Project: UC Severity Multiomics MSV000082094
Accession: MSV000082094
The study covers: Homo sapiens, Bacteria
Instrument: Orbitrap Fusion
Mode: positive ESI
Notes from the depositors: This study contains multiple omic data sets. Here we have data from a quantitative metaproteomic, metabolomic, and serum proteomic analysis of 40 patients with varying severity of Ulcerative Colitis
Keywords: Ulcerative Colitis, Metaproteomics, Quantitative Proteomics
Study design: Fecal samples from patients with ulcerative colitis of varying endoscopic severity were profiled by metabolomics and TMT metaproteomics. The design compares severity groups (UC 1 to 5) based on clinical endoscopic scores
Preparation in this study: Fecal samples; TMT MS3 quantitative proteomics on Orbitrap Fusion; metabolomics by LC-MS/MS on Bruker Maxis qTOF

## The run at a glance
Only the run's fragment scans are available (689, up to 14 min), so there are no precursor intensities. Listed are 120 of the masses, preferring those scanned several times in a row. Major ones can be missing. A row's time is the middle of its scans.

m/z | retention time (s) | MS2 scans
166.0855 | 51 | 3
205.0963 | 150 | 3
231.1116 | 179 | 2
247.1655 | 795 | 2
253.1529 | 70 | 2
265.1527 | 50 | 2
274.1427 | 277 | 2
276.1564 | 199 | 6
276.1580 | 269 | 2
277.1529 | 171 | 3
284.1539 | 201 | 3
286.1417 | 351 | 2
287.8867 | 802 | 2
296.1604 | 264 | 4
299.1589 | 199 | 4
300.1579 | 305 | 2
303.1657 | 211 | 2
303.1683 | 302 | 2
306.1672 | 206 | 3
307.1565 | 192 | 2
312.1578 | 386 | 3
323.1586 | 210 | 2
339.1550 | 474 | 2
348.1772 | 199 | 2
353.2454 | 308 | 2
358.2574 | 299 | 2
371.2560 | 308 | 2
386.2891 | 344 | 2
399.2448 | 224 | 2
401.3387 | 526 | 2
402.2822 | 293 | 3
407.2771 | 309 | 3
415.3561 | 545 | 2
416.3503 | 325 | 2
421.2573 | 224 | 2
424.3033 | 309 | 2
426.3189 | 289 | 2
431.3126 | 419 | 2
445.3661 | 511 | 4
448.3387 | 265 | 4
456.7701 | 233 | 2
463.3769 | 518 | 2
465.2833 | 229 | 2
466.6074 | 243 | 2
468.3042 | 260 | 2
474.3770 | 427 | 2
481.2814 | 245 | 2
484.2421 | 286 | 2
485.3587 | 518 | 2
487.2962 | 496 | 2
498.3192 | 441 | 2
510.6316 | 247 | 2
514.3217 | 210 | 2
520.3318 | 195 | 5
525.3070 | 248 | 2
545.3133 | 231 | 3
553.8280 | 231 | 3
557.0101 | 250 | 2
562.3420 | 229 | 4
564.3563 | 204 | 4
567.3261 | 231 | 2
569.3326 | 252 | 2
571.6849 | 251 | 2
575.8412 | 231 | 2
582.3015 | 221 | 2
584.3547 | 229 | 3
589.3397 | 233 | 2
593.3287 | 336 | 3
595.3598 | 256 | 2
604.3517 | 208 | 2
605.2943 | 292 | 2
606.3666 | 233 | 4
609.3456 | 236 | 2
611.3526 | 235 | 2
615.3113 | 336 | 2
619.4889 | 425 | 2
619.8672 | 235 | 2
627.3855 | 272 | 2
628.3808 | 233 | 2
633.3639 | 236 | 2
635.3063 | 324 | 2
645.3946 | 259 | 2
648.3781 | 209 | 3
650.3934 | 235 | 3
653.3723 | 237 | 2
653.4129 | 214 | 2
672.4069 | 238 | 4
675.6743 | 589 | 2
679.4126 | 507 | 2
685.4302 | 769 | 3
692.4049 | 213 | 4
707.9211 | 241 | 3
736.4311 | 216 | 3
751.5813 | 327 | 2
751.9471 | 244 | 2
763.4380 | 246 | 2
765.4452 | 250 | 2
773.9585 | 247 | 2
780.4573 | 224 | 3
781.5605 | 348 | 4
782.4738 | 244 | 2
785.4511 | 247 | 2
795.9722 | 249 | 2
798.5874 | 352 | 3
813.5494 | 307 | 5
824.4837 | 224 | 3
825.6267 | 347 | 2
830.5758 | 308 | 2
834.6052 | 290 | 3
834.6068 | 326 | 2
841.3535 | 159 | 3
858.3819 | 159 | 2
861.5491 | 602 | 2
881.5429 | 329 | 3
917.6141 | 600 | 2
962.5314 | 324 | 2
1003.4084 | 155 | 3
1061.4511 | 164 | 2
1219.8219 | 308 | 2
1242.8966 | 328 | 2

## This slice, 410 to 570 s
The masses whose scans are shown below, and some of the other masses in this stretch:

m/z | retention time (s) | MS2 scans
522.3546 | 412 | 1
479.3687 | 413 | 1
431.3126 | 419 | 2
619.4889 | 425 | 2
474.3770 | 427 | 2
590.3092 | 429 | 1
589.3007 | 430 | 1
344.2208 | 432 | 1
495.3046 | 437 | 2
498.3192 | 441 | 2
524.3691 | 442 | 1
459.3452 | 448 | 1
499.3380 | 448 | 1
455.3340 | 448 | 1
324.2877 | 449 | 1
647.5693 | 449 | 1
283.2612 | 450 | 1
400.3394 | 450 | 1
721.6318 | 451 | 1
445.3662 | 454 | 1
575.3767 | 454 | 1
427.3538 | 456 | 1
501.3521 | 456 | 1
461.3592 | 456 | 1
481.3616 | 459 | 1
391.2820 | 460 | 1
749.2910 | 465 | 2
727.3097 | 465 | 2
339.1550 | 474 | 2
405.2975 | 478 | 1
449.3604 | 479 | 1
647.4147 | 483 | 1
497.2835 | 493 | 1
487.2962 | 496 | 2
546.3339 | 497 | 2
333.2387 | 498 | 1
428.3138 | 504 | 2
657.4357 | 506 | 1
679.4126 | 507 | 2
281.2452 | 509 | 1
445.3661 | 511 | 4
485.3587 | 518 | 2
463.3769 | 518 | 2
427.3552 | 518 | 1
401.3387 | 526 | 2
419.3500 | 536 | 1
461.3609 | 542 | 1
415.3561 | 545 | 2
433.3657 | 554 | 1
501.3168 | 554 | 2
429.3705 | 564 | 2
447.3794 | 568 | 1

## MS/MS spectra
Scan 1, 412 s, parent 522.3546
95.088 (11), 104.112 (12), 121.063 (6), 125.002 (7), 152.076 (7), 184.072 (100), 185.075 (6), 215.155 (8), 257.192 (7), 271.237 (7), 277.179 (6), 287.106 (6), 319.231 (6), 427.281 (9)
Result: Best ion formula, uncertain: C26H53NO7P+.
Peak assignments:
427.281: C20H44O7P+ loss of C6H9N
277.179: C17H25O3+
184.072: C5H15NO4P+
121.063: C8H9O+

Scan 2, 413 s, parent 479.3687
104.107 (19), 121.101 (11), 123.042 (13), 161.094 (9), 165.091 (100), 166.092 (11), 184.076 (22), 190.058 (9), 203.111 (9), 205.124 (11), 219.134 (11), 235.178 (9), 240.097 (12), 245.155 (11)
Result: Best ion formula, uncertain: C29H51O5+. A better scan would help confirm this.
Peak assignments:
245.155: C16H21O2+
165.091: C10H13O2+
121.101: C9H13+

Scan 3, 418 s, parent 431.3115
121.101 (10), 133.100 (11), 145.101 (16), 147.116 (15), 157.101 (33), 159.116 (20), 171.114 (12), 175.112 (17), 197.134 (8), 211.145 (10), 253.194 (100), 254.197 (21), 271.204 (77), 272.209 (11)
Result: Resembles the [M+H]+ spectrum of diosgenin (CC1CCC2(OC1)OC1CC3C4CC=C5CC(O)CCC5(C)C4CCC3(C)C1C2C, m/z 415.3207); the precursor differs by +O. (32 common, 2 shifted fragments) Ion C27H43O4+, neutral C27H42O4. Suggests an extra oxygen (hydroxylated or oxidized form).
Peak assignments:
271.204: C19H27O+
253.194: C19H25+
197.134: C15H17+
175.112: C12H15O+
159.116: C12H15+
157.101: C12H13+
147.116: C11H15+
145.101: C11H13+
133.100: C10H13+
121.101: C9H13+

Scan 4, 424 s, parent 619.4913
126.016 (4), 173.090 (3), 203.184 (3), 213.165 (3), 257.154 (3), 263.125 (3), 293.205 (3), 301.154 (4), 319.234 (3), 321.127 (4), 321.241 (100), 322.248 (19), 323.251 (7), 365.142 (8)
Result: Best ion formula, uncertain: C36H68NaO6+.

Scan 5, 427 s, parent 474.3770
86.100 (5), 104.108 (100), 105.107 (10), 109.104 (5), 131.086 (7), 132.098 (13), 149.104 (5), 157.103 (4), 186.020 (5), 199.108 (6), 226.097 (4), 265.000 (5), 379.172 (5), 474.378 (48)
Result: Best ion formula, uncertain: C26H52NO6+.
Peak assignments:
474.378: precursor
131.086: C10H11+
104.108: C5H14NO+
Structure candidates, most likely first:
0.07 CCCCCCCCCOCCCOC1OC(C(C)OCCCN(C)C)C2OC(C)(C)OC12 as [M+H]+
0.03 CCCCCCCCCCCCCCCC(=O)OC(CCCCCCC(=O)O)CC(=O)O as [M+NH4]+ (in silico)
0.90 not listed

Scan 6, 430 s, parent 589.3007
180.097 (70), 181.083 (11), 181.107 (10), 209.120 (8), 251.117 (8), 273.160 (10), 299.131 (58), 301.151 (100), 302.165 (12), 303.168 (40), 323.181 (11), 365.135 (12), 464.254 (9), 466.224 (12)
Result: C33H41N4O6+; most likely C33H40N4O6 as [M+H]+. No structure assigned. Class: Tetrapyrroles and derivatives. A better scan would help confirm this.
Peak assignments:
365.135: C22H21O5+
323.181: C25H23+
303.168: C17H23N2O3+
302.165: C20H20N3+
273.160: C16H21N2O2+
251.117: C16H15N2O+
180.097: C5H14N3O4+
Structure candidates for C33H40N4O6 [M+H]+, most likely first:
0.18 C=CC1=C(C)C(Cc2[nH]c(Cc3[nH]c(CC4NC(=O)C(C)=C4C=C)c(C)c3CCC(=O)O)c(CCC(=O)O)c2C)NC1=O
0.82 not listed

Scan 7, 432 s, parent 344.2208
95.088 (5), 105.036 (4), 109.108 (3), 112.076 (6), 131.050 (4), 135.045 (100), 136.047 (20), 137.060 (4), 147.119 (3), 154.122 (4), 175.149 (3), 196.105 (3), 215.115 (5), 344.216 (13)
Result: The ion is C21H30NO3+.

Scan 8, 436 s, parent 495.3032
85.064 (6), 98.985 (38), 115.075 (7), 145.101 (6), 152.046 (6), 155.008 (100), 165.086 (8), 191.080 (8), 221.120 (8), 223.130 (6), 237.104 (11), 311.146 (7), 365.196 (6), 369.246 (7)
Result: Best ion formula, uncertain: C24H48O8P+. A better scan would help confirm this. Much of the strong signal is not assigned to this ion.

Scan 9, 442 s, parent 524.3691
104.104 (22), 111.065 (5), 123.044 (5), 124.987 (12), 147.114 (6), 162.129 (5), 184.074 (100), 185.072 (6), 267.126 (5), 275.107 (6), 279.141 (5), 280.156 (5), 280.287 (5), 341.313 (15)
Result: The ion is C26H55NO7P+. Class: Glycerophospholipids.
Peak assignments:
280.156: C15H22NO4+
123.044: C7H7O2+

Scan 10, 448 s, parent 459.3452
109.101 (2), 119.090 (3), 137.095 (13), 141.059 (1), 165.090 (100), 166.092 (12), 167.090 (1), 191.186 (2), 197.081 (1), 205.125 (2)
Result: The ion is C29H47O4+.
Peak assignments:
165.090: C10H13O2+
137.095: C9H13O+

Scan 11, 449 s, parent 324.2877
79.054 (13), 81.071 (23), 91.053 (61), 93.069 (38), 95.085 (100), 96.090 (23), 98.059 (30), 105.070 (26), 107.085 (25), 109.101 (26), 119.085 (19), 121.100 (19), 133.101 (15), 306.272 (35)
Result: C20H38NO2+; most likely C20H37NO2 as [M+H]+. No structure assigned.
Peak assignments:
133.101: C10H13+
121.100: C9H13+
119.085: C9H11+
109.101: C8H13+
107.085: C8H11+
105.070: C8H9+
98.059: C5H8NO+
95.085: C7H11+
93.069: C7H9+
91.053: C7H7+
81.071: C6H9+
79.054: C6H7+

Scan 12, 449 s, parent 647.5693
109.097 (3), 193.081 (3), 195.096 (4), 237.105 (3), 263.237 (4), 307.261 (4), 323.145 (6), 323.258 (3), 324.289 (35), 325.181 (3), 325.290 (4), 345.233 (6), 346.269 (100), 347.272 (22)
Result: Comes out with scan 11, and together they fit one molecule, C20H37NO2, as [M+H]+ there and [2M+H]+ here. So this ion is probably C40H75N2O4+.

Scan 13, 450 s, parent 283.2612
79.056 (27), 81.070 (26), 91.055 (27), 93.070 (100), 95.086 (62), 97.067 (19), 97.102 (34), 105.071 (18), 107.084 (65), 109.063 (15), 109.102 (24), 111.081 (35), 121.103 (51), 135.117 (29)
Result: C18H35O2+; most likely C18H34O2 as [M+H]+. No structure assigned.
Peak assignments:
135.117: C10H15+
111.081: C7H11O+
109.102: C8H13+
109.063: C7H9O+
107.084: C8H11+
97.102: C7H13+
95.086: C7H11+
93.070: C7H9+
91.055: C7H7+
81.070: C6H9+

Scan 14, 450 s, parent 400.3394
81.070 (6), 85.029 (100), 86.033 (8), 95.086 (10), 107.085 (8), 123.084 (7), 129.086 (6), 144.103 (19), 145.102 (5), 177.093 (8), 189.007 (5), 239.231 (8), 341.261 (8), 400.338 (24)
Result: The ion is C23H46NO4+.
Peak assignments:
400.338: precursor
145.102: C11H13+
107.085: C8H11+
95.086: C7H11+
85.029: C4H5O2+
81.070: C6H9+

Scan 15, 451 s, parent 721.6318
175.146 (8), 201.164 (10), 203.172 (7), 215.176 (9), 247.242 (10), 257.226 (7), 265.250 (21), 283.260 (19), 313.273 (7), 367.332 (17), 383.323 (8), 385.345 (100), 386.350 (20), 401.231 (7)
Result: Best ion formula, uncertain: C45H85O6+.
Peak assignments:
385.345: C27H45O+
367.332: C27H43+
313.273: C19H37O3+
283.260: C18H35O2+
265.250: C18H33O+
257.226: C19H29+
247.242: C18H31+
201.164: C15H21+
175.146: C13H19+

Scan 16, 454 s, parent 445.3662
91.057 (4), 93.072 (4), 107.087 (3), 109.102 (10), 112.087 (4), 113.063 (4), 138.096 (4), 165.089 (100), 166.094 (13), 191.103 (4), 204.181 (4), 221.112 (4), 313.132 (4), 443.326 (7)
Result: C29H49O3+; most likely C29H48O3 as [M+H]+. No structure assigned. A better scan would help confirm this.
Peak assignments:
165.089: C10H13O2+
109.102: C8H13+
Structure candidates for C29H48O3 [M+H]+, most likely first:
0.07 Cc1c(C)c2c(c(C)c1O)CCC(C)(CCCC(C)CCCC(C)CCCC(C)C=O)O2 (in silico)
0.04 Cc1c(C)c2c(c(C)c1O)CC(=O)C(C)(CCCC(C)CCCC(C)CCCC(C)C)O2
0.03 Cc1c(C)c2c(c(C)c1O)CCC(C)(CCCC(C)CCCC(C)CCCC1(C)CO1)O2 (in silico)
0.86 not listed

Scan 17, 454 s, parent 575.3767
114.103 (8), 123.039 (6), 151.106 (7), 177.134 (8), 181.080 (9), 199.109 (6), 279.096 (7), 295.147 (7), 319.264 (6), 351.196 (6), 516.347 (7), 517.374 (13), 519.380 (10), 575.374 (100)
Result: Best ion formula, uncertain: C28H56NaO10+. Another ion of the same compound would help confirm this.

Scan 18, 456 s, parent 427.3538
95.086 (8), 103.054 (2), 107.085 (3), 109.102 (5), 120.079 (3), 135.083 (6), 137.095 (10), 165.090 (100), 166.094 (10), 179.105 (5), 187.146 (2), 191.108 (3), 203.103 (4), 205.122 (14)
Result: C29H47O2+; most likely C29H46O2 as [M+H]+. No structure assigned.
Peak assignments:
205.122: C13H17O2+
179.105: C11H15O2+
165.090: C10H13O2+
137.095: C9H13O+
109.102: C8H13+
95.086: C7H11+

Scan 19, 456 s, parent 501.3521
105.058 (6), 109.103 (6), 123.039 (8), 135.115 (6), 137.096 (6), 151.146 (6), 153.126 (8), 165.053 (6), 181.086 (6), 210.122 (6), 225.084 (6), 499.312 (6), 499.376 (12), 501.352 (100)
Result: The ion is C29H50NaO5+. Another ion of the same compound would help confirm this.
Peak assignments:
501.352: precursor
181.086: C10H13O3+
153.126: C10H17O+
137.096: C9H13O+

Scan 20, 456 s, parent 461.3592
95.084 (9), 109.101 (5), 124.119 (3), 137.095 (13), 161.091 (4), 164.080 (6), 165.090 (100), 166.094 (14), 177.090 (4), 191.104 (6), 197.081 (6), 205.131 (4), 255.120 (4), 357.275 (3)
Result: C29H49O4+; most likely C29H48O4 as [M+H]+. No structure assigned.
Peak assignments:
197.081: C10H13O4+
191.104: C12H15O2+
165.090: C10H13O2+
137.095: C9H13O+
109.101: C8H13+
95.084: C7H11+
Structure candidates for C29H48O4 [M+H]+, most likely first:
0.40 13'-carboxy-alpha-tocopherol, Cc1c(C)c2c(c(C)c1O)CCC(C)(CCCC(C)CCCC(C)CCCC(C)C(=O)O)O2
0.60 not listed

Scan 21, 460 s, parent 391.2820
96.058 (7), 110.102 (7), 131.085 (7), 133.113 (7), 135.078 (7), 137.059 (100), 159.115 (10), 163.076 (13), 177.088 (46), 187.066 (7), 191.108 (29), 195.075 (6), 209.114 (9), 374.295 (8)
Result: C24H39O4+; most likely C24H38O4 as [M+H]+. No structure assigned.
Peak assignments:
163.076: C10H11O2+
137.059: C8H9O2+
131.085: C10H11+

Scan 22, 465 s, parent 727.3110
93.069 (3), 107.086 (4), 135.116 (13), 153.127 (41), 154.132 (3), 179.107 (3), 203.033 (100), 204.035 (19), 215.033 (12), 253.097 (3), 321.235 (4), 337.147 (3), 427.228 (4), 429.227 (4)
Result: C42H47O11+; most likely C42H46O11 as [M+H]+. No structure assigned. Class: Coumarins and derivatives.
Peak assignments:
215.033: C12H7O4+
203.033: C11H7O4+
153.127: C10H17O+
135.116: C10H15+
Structure candidates for C42H46O11 [M+H]+, most likely first:
0.50 Paradisin A, CC(=CCOc1c2ccoc2cc2oc(=O)ccc12)CCC(OC(C)(C)C(O)CCC(C)=CCOc1c2ccoc2cc2oc(=O)ccc12)C(C)(C)O
0.24 CC(=CCOc1c2c(cc3occc13)OC1(C=C2)OC(CCC(C)=CCOc2c3ccoc3cc3oc(=O)ccc23)C(C)(C)O1)CCC(O)C(C)(C)O
0.04 CC(=CCOc1c2c(cc3ccoc13)OC1(C=C2)OC(CCC(C)=CCOc2c3ccoc3cc3oc(=O)ccc23)C(C)(C)O1)CCC(O)C(C)(C)O
0.22 not listed

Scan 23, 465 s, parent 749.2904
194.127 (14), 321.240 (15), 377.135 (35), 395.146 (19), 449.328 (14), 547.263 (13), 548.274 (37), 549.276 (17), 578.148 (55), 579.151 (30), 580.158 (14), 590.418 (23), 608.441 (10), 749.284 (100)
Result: Elutes with scan 22, and together they fit one molecule, C42H46O11, as [M+H]+ there and [M+Na]+ here. That would make the ion C42H46NaO11+.
Structure candidates for C42H46O11 [M+Na]+, most likely first:
0.27 CC(=CCOc1c2c(cc3occc13)OC1(C=C2)OC(CCC(C)=CCOc2c3ccoc3cc3oc(=O)ccc23)C(C)(C)O1)CCC(O)C(C)(C)O
0.13 Paradisin A, CC(=CCOc1c2ccoc2cc2oc(=O)ccc12)CCC(OC(C)(C)C(O)CCC(C)=CCOc1c2ccoc2cc2oc(=O)ccc12)C(C)(C)O
0.03 CC(=CCOc1c2c(cc3ccoc13)OC1(C=C2)OC(CCC(C)=CCOc2c3ccoc3cc3oc(=O)ccc23)C(C)(C)O1)CCC(O)C(C)(C)O
0.57 not listed

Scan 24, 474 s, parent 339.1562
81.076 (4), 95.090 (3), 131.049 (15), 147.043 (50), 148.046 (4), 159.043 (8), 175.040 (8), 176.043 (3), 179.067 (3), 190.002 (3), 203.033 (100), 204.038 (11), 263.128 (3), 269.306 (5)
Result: C21H22O4, [M+H]+: Bergamottin or an isomer (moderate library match). o1c(=O)ccc2c(OCC=C(C)CCC=C(C)C)c3ccoc3cc12.
Peak assignments:
203.033: C11H7O4+
175.040: C10H7O3+
159.043: C10H7O2+
147.043: C9H7O2+
131.049: C9H7O+

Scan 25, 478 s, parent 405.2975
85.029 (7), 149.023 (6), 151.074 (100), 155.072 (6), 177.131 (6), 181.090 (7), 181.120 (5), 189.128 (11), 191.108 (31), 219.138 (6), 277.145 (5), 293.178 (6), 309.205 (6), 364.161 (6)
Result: Best ion formula, uncertain: C25H41O4+.
Peak assignments:
309.205: C18H29O4+ loss of C7H12
277.145: C16H21O4+
219.138: C14H19O2+
191.108: C12H15O2+
189.128: C13H17O+
151.074: C9H11O2+
149.023: C8H5O3+
85.029: C4H5O2+
Structure candidates for C25H40O4 [M+H]+, most likely first:
0.11 11'-Carboxy-gamma-chromanol, Cc1c(O)cc2c(c1C)OC(C)(CCCC(C)CCCC(C)CCC(=O)O)CC2
0.89 not listed

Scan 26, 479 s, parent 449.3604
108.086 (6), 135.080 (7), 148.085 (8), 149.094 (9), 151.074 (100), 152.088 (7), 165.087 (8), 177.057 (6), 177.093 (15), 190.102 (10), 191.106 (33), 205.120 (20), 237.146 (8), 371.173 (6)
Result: Best ion formula, uncertain: C28H49O4+.
Peak assignments:
191.106: C12H15O2+
151.074: C9H11O2+
135.080: C9H11O+

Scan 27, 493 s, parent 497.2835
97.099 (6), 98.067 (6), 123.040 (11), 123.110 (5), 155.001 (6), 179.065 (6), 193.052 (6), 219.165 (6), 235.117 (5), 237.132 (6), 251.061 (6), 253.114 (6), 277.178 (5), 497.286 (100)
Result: Best ion formula, uncertain: C28H42NaO6+. Another ion of the same compound would help confirm this.

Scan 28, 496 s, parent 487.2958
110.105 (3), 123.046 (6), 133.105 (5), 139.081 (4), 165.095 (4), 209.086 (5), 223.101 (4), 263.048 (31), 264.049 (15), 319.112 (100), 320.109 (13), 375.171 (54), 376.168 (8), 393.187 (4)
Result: Best ion formula, uncertain: C29H44O4P+. A better scan would help confirm this.

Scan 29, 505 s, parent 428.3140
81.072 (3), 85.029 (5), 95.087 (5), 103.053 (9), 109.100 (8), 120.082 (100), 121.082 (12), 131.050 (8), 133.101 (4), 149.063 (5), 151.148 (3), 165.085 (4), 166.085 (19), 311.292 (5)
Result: C27H42NO3+; most likely C27H41NO3 as [M+H]+. No structure assigned.
Peak assignments:
166.085: C9H12NO2+
120.082: C8H10N+
109.100: C8H13+
103.053: C8H7+
85.029: C4H5O2+

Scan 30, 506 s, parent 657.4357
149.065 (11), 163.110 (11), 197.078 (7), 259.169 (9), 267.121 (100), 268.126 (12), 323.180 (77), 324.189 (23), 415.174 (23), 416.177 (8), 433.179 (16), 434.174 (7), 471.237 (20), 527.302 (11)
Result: Tentatively CC(C)(C)c1cc(CCC(=O)OCC(CO)(CO)COC(=O)CCc2cc(C(C)(C)C)c(O)c(C(C)(C)C)c2)cc(C(C)(C)C)c1O (C39H60O8, [M+H]+).
Peak assignments:
527.302: C31H43O7+
471.237: C27H35O7+
415.174: C23H27O7+
323.180: C25H23+
267.121: C14H19O5+
259.169: C17H23O2+
163.110: C11H15O+
Structure candidates for C39H60O8 [M+H]+, most likely first:
0.60 CC(C)(C)c1cc(CCC(=O)OCC(CO)(CO)COC(=O)CCc2cc(C(C)(C)C)c(O)c(C(C)(C)C)c2)cc(C(C)(C)C)c1O
0.07 CC(C)(C)c1cc(CCC(=O)OCC(C)(COC(=O)CCc2cc(C(C)(C)C)c(O)c(C(C)(C)C)c2)C(O)O)cc(C(C)(C)C)c1O
0.33 not listed

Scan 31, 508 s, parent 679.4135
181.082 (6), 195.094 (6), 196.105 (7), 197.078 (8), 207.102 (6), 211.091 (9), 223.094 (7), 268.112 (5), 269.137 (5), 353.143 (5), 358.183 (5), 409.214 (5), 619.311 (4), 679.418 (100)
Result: Appears at about the same time as scan 30, and together they fit one molecule, C39H60O8, as [M+H]+ there and [M+Na]+ here. That would make the ion C39H60NaO8+.

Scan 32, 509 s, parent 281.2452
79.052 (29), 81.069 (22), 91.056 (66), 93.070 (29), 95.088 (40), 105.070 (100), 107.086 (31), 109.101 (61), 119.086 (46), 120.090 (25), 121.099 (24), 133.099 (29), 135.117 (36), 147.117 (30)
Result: Tentatively the lipid FA 18:2 (C18H32O2, [M+H]+). A better scan would help confirm this.
Peak assignments:
147.117: C11H15+
135.117: C10H15+
119.086: C9H11+
109.101: C8H13+
107.086: C8H11+
105.070: C8H9+
93.070: C7H9+
81.069: C6H9+

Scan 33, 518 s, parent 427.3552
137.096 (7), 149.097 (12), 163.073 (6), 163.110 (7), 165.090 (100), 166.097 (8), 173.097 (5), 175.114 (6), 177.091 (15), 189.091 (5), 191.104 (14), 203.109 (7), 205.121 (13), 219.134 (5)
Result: The ion is C29H47O2+.
Peak assignments:
205.121: C13H17O2+
189.091: C12H13O2+
177.091: C11H13O2+
173.097: C12H13O+
165.090: C10H13O2+
149.097: C10H13O+
137.096: C9H13O+
Structure candidates for C29H46O2 [M+H]+, most likely first:
0.48 CC(C)=CCCC(C)=CCCC(C)CCCC1(C)CCc2c(C)c(O)c(C)c(C)c2O1
0.52 not listed

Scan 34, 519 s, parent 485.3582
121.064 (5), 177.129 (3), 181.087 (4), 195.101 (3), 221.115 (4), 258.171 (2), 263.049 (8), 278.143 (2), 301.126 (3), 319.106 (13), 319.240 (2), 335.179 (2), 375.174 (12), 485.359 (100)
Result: The ion is C29H50NaO4+. Another ion of the same compound would help confirm this.

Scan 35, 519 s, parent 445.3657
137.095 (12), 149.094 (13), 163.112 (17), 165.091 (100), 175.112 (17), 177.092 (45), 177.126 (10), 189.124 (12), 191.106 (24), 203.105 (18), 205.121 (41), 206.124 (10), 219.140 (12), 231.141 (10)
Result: The ion is C29H49O3+.
Peak assignments:
205.121: C13H17O2+
203.105: C13H15O2+
191.106: C12H15O2+
177.126: C12H17O+
175.112: C12H15O+
165.091: C10H13O2+
163.112: C11H15O+
137.095: C9H13O+

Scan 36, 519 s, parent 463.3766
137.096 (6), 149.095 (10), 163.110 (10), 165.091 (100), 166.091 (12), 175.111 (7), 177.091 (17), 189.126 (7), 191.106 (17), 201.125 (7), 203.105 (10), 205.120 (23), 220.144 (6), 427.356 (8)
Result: C29H51O4+; most likely C29H50O4 as [M+H]+. No structure assigned.
Peak assignments:
427.356: C29H47O2+ loss of 2 H2O
205.120: C13H17O2+
203.105: C13H15O2+
191.106: C12H15O2+
189.126: C13H17O+
177.091: C11H13O2+
175.111: C12H15O+
165.091: C10H13O2+
149.095: C10H13O+
137.096: C9H13O+
Structure candidates for C29H50O4 [M+H]+, most likely first:
0.22 Cc1c(C)c2c(c(C)c1O)CCC(C)(CCCC(C)CCCC(C)(O)CCCC(C)(C)O)O2
0.05 Cc1c(C)c2c(c(C)c1O)CCC(C)(CCCC(C)CC(O)CC(C)CCCC(C)(C)O)O2
0.04 CC1=C(C)C(=O)C(CCC(C)(O)CCCC(C)CCCC(C)CCCC(C)CO)=C(C)C1=O
0.69 not listed

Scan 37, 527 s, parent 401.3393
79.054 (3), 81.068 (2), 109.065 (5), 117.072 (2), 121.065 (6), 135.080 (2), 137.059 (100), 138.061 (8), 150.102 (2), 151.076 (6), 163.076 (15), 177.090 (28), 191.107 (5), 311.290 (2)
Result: The ion is C27H45O2+. Class: Prenol lipids.
Peak assignments:
191.107: C12H15O2+
177.090: C11H13O2+
163.076: C10H11O2+
151.076: C9H11O2+
137.059: C8H9O2+
121.065: C8H9O+
109.065: C7H9O+

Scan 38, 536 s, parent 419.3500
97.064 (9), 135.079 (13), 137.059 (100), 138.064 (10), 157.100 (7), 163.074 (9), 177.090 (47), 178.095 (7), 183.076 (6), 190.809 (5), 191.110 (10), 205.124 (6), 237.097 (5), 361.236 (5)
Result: C27H47O3+; most likely C27H46O3 as [M+H]+. No structure assigned.
Peak assignments:
177.090: C11H13O2+
163.074: C10H11O2+
157.100: C12H13+
137.059: C8H9O2+
135.079: C9H11O+
97.064: C6H9O+
Structure candidates for C27H46O3 [M+H]+, most likely first:
0.49 Cc1cc(O)cc2c1OC(C)(CCCC(C)CCCC(C)CCCC(C)CO)CC2
0.51 not listed

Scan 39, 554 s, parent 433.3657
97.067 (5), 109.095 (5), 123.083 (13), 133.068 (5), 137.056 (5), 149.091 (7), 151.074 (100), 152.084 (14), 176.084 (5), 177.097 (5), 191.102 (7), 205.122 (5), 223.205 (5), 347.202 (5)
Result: Best ion formula, uncertain: C28H49O3+.
Peak assignments:
223.205: C15H27O+
205.122: C13H17O2+
151.074: C9H11O2+
Structure candidates for C28H48O3 [M+H]+, most likely first:
0.28 13'-Hydroxy-gamma-tocopherol, Cc1c(O)cc2c(c1C)OC(C)(CCCC(C)CCCC(C)CCCC(C)CO)CC2
0.72 not listed

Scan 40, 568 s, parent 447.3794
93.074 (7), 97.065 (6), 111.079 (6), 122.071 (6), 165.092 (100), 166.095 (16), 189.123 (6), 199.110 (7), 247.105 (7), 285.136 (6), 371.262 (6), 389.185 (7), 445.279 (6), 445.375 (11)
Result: Best ion formula, uncertain: C29H51O3+.
Peak assignments:
199.110: C14H15O+
165.092: C10H13O2+
111.079: C7H11O+
97.065: C6H9O+
Structure candidates for C29H50O3 [M+H]+, most likely first:
0.08 13-hydroxy-alpha-tocopherol, Cc1c(C)c2c(c(C)c1O)CCC(C)(CCCC(C)CCCC(C)CCCC(C)CO)O2
0.03 Cc1c(C)c2c(c(C)c1O)CCC(C)(CCCC(C)CC(O)CC(C)CCCC(C)C)O2
0.89 not listed

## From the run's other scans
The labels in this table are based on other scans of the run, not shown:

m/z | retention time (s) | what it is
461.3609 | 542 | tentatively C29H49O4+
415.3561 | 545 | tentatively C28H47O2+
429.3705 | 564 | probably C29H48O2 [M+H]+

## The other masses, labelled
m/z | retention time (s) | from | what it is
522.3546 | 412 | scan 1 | tentatively C26H53NO7P+
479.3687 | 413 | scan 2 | tentatively C29H51O5+
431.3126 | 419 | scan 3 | probably C27H42O4 [M+H]+
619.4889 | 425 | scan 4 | tentatively C36H68NaO6+
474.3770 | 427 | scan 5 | tentatively C26H52NO6+
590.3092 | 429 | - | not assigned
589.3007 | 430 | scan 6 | probably C33H40N4O6 [M+H]+
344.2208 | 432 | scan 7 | probably C21H30NO3+
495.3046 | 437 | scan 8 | tentatively C24H48O8P+ (the spectrum may be mixed)
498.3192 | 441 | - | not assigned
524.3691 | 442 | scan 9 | C26H55NO7P+
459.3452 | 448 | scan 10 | C29H47O4+
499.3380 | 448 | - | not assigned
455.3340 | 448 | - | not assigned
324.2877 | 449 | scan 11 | probably C20H37NO2 [M+H]+
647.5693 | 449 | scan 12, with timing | probably [2M+H]+ of the molecule that gives 324.2877 (C20H37NO2)
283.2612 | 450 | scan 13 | probably C18H34O2 [M+H]+
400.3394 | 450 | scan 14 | C23H46NO4+
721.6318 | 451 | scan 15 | tentatively C45H85O6+
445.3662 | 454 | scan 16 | probably C29H48O3 [M+H]+
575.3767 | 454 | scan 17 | tentatively C28H56NaO10+
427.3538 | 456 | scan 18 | probably C29H46O2 [M+H]+
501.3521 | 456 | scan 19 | probably C29H50NaO5+
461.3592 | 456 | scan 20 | probably C29H48O4 [M+H]+
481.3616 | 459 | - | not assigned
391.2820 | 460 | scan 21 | probably C24H38O4 [M+H]+
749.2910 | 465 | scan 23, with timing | probably [M+Na]+ of the molecule that gives 727.3097 (C42H46O11)
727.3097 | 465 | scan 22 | probably C42H46O11 [M+H]+
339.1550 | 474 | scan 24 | tentatively Bergamottin or an isomer, C21H22O4 [M+H]+
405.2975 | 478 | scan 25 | tentatively C25H41O4+
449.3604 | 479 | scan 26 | tentatively C28H49O4+
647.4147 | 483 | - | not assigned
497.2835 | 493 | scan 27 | tentatively C28H42NaO6+
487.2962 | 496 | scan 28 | tentatively C29H44O4P+
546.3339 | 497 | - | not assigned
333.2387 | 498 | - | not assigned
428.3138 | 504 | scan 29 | probably C27H41NO3 [M+H]+
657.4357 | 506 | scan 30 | tentatively CC(C)(C)c1cc(CCC(=O)OCC(CO)(CO)COC(=O)CCc2cc(C(C)(C)C)c(O)c(C(C)(C)C)c2)cc(C(C)(C)C)c1O, C39H60O8 [M+H]+, usually a lab contaminant
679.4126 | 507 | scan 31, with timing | probably [M+Na]+ of the molecule that gives 657.4357 (C39H60O8), usually a lab contaminant
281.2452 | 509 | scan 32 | tentatively FA 18:2, C18H32O2 [M+H]+
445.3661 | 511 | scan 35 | C29H49O3+
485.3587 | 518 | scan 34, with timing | probably [M+Na]+ of the molecule that gives 463.3769 (C29H50O4)
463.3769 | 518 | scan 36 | probably C29H50O4 [M+H]+
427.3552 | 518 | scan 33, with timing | probably [M+H-2H2O]+ of the molecule that gives 463.3769 (C29H50O4)
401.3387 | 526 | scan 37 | C27H45O2+
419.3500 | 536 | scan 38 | probably C27H46O3 [M+H]+
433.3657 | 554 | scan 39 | tentatively C28H49O3+
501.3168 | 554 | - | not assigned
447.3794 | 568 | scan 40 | tentatively C29H51O3+

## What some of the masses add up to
- At 449 s, 2 masses probably come from one molecule, C20H37NO2: 324.2877 [M+H]+ and 647.5693 [2M+H]+.
- At 465 s, 2 masses probably come from one molecule, C42H46O11: 727.3097 [M+H]+ and 749.2910 [M+Na]+.
- At 506 s, 2 masses probably come from one molecule, tentatively CC(C)(C)c1cc(CCC(=O)OCC(CO)(CO)COC(=O)CCc2cc(C(C)(C)C)c(O)c(C(C)(C)C)c2)cc(C(C)(C)C)c1O (C39H60O8), usually a lab contaminant: 657.4357 [M+H]+ and 679.4126 [M+Na]+.
- At 518 s, 3 masses probably come from one molecule, C29H50O4: 463.3769 [M+H]+, 485.3587 [M+Na]+ and 427.3552 [M+H-2H2O]+.